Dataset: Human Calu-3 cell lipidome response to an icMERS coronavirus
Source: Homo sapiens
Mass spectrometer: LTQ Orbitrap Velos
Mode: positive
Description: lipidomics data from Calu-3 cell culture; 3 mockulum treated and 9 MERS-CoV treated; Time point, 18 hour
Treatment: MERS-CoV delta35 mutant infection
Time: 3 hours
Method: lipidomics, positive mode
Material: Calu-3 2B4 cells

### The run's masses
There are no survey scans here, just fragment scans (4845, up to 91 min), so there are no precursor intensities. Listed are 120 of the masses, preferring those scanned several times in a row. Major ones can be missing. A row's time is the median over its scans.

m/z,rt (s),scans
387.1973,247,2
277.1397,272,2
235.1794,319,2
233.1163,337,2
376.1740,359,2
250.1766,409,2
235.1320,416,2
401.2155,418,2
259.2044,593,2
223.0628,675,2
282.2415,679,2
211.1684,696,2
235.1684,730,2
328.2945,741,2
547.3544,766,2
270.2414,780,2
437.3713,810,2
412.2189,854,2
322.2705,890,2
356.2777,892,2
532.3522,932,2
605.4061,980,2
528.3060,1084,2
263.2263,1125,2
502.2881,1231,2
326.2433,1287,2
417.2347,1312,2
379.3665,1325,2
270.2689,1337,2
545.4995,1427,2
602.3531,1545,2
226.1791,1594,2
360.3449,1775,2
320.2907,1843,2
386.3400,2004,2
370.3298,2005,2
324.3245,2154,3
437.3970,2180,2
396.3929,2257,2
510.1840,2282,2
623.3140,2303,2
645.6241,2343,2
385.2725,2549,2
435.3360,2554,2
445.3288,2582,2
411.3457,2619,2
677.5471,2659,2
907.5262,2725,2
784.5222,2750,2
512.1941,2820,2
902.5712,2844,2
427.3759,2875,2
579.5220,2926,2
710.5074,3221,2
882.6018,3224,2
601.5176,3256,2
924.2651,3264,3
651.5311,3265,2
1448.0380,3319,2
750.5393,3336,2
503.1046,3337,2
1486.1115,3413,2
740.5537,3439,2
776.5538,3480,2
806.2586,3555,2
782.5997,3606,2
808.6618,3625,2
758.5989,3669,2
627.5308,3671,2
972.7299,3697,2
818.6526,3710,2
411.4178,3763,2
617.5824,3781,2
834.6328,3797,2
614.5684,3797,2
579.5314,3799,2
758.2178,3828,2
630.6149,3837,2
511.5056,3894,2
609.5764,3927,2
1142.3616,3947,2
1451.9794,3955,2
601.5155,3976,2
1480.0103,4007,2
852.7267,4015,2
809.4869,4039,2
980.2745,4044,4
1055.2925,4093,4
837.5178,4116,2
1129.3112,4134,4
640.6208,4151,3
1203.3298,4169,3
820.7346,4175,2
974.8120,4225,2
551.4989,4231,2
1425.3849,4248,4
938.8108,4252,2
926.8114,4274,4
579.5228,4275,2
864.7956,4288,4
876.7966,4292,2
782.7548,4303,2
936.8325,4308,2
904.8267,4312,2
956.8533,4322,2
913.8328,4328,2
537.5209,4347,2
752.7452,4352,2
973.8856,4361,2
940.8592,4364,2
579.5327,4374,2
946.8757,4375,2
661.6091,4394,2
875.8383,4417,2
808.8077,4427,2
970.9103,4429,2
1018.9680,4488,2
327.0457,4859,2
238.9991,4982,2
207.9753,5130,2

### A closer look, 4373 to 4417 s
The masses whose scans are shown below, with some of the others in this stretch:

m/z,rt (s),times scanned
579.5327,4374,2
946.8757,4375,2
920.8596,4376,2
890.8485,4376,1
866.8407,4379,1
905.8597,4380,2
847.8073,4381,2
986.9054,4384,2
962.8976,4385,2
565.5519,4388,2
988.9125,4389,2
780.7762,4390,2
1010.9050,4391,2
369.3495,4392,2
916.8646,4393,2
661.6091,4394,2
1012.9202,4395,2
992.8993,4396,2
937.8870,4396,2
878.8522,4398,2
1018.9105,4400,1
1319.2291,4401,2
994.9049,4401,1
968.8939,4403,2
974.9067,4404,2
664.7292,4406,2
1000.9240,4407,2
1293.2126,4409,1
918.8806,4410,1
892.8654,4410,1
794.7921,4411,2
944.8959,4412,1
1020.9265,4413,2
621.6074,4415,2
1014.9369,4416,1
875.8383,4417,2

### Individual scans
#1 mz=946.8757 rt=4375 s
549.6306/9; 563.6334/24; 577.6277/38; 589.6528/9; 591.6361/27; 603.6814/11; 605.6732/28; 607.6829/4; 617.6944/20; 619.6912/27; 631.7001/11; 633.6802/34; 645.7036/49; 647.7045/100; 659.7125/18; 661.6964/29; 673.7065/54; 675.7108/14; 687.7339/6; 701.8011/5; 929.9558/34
The ion is C60H116NO6+. Estimated probability 0.94.
Peaks: 687.7339 C48H95O+; 647.7045 C45H91O+; 617.6944 C44H89+; 603.6814 C43H87+; 577.6277 C40H81O+; 549.6306 C39H81+

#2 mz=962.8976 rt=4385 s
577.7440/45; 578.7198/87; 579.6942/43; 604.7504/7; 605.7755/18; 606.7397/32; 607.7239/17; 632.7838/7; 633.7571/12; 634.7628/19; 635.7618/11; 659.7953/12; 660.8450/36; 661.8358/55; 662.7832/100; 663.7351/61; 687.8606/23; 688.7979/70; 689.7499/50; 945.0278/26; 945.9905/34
Tentative composition C61H118NO6+. What was isolated is the M+2 isotope of that ion.

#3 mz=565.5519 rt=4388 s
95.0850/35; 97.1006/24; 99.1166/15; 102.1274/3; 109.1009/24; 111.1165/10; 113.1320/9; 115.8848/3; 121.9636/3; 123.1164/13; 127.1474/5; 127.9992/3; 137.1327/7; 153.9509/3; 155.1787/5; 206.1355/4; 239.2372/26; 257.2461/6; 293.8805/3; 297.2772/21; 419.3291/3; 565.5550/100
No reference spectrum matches. Candidate ion formulas, none certain: C37H73O3+, score 0.87. If right, neutral C37H72O3, [M+H]+. Assuming C37H73O3+: fragments: 297.2772 C19H37O2+, 239.2372 C16H31O+, 155.1787 C11H23+, 137.1327 C10H17+, 127.1474 C9H19+, 123.1164 C9H15+, 113.1320 C8H17+, 111.1165 C8H15+, 109.1009 C8H13+, 99.1166 C7H15+, 97.1006 C7H13+, 95.0850 C7H11+.

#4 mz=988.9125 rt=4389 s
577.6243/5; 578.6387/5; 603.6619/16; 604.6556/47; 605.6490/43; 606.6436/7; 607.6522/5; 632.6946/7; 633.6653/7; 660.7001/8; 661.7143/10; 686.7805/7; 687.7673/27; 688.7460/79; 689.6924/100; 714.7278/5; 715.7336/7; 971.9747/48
Tentative composition C63H120NO6+. What was isolated is the M+2 isotope of that ion.

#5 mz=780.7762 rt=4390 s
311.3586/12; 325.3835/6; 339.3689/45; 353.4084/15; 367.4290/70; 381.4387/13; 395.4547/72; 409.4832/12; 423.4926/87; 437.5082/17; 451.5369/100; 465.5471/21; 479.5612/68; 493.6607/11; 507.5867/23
Tentative composition C50H102NO4+.

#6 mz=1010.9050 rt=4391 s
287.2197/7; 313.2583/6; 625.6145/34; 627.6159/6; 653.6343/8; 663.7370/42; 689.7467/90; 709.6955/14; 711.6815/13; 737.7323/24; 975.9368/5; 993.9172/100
Tentative composition C65H120NO6+.

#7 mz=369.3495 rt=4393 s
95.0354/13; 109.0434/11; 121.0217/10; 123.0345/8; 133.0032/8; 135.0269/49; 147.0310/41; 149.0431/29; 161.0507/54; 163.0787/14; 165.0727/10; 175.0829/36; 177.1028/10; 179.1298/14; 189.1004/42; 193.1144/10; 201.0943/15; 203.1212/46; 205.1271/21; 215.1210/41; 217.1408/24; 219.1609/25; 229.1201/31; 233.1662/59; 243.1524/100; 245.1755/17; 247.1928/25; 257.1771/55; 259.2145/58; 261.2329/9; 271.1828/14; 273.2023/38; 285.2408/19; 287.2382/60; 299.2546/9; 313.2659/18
The ion is C27H45+. A better scan would help confirm this. Much of the strong signal is not assigned to this ion.

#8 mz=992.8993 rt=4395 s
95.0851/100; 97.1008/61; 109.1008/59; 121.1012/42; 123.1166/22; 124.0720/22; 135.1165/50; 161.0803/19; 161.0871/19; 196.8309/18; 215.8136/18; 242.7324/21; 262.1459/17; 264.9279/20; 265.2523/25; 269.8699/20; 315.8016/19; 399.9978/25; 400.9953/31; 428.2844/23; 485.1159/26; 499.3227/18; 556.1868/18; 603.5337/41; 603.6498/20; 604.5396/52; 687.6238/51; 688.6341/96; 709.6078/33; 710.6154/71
Tentative composition C65H118NO5+.
Peaks: 688.6341 C45H84O4+•; 604.5396 C39H72O4+•; 603.5337 C39H71O4+; 265.2523 C18H33O+; 161.0803 C7H13O4+; 135.1165 C10H15+; 123.1166 C9H15+; 121.1012 C9H13+; 109.1008 C8H13+; 97.1008 C7H13+; 95.0851 C7H11+

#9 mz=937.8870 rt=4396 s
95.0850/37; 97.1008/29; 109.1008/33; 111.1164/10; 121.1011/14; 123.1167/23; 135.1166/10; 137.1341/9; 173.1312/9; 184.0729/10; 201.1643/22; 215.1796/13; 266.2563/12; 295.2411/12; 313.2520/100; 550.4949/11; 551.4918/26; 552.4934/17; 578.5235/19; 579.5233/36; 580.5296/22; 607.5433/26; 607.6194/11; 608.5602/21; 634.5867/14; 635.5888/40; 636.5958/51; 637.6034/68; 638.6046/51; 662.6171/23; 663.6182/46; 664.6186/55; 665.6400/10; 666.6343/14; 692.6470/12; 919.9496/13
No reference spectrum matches. No formula scored well. By mass alone: 135.1166 C10H15+, 123.1167 C9H15+, 121.1011 C9H13+, 111.1164 C8H15+, 109.1008 C8H13+, 97.1008 C7H13+, 95.0850 C7H11+.

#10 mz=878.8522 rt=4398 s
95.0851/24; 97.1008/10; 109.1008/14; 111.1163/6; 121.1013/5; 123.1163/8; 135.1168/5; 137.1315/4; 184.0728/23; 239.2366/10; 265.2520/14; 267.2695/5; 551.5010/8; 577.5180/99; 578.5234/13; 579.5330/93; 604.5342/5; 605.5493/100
Tentative composition C56H112NO5+. A better scan would help confirm this. Much of the strong signal is not assigned to this ion.

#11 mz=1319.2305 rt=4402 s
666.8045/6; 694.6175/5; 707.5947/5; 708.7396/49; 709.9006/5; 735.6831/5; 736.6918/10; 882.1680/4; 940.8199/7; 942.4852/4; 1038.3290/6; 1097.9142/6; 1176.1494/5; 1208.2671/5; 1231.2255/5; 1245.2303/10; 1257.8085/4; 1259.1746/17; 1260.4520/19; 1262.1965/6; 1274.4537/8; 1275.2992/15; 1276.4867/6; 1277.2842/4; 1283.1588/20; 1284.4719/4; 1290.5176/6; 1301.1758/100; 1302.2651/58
Tentative composition C90H160NO4+. This ion alone may not settle the call.

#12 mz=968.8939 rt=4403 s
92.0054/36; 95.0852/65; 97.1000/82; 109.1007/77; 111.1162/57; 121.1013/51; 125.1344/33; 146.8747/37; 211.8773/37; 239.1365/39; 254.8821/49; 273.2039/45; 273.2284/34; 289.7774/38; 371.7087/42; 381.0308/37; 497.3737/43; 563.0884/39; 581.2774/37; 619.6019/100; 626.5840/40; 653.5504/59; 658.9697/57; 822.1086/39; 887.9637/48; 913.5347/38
Tentative composition C63H118NO5+.

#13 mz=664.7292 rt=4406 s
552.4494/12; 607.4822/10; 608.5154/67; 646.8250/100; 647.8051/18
Reads as inorganic or metal-containing ion. Estimated probability 0.65.

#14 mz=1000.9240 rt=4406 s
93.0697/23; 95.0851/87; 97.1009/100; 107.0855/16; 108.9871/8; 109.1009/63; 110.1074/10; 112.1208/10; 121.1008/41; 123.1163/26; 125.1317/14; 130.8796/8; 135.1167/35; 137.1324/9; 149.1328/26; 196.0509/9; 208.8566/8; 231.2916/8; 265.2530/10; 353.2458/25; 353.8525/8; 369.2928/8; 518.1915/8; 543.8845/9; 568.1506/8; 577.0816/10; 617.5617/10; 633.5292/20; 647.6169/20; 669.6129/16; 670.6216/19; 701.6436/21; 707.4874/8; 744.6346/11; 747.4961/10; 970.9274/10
Tentative composition C64H122NO6+.
Peaks: 701.6436 C46H85O4+; 353.2458 C24H33O2+; 265.2530 C18H33O+; 149.1328 C11H17+; 137.1324 C10H17+; 135.1167 C10H15+; 125.1317 C9H17+; 123.1163 C9H15+; 121.1008 C9H13+; 109.1009 C8H13+; 107.0855 C8H11+; 97.1009 C7H13+; 95.0851 C7H11+; 93.0697 C7H9+

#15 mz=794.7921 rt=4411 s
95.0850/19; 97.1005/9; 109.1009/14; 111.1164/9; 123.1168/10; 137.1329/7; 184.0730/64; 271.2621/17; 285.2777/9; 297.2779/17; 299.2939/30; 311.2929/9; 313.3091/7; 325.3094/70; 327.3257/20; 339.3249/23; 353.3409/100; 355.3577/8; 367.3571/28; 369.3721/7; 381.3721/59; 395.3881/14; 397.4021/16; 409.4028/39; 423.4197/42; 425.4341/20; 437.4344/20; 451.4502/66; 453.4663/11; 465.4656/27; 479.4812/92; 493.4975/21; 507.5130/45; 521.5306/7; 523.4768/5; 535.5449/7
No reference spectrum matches. No formula scored well. By mass alone: 137.1329 C10H17+, 123.1168 C9H15+, 111.1164 C8H15+, 109.1009 C8H13+, 97.1005 C7H13+, 95.0850 C7H11+.

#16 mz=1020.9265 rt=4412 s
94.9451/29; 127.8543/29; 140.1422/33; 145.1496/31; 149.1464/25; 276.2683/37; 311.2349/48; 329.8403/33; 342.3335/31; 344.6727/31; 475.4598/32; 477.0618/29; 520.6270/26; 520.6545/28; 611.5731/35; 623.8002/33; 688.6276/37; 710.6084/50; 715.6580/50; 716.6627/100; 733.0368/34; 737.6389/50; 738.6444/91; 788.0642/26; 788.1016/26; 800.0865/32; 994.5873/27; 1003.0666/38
Tentative composition C67H122NO5+.

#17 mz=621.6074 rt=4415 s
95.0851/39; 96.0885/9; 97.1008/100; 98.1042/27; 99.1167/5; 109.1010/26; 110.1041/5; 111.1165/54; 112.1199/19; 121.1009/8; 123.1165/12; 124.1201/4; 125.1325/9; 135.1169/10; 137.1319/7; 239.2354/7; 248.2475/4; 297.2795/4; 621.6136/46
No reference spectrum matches. No formula scored well. By mass alone: 137.1319 C10H17+, 135.1169 C10H15+, 125.1325 C9H17+, 123.1165 C9H15+, 121.1009 C9H13+, 111.1165 C8H15+, 109.1010 C8H13+, 97.1008 C7H13+, 95.0851 C7H11+.

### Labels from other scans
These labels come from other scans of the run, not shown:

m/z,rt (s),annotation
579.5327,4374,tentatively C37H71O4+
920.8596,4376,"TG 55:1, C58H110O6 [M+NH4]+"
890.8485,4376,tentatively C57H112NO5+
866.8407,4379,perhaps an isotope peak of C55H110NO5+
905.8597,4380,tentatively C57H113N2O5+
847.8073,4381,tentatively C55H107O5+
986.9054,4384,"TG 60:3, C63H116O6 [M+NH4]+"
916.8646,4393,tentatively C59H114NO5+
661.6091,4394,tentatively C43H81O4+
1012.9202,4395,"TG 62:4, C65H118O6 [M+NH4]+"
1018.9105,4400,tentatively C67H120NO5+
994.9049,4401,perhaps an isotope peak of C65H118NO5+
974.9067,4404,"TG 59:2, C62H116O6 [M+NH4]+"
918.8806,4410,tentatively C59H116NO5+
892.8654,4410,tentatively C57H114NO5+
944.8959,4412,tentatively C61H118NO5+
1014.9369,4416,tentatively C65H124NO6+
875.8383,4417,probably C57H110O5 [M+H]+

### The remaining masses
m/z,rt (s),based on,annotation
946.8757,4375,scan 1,C60H116NO6+
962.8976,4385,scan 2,perhaps an isotope peak of C61H118NO6+
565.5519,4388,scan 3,unknown
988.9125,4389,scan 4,perhaps an isotope peak of C63H120NO6+
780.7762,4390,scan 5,tentatively C50H102NO4+
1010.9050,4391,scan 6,tentatively C65H120NO6+
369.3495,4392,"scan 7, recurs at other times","probably C27H45+ (the spectrum may be mixed) (perhaps background, or a peak's tail)"
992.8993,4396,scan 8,tentatively C65H118NO5+
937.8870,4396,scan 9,unknown
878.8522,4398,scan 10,tentatively C56H112NO5+ (the spectrum may be mixed)
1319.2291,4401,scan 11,tentatively C90H160NO4+
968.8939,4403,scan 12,tentatively C63H118NO5+
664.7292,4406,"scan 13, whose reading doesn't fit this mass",unknown
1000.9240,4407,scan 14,tentatively C64H122NO6+
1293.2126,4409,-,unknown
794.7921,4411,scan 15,unknown
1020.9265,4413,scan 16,tentatively C67H122NO5+
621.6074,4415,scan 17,unknown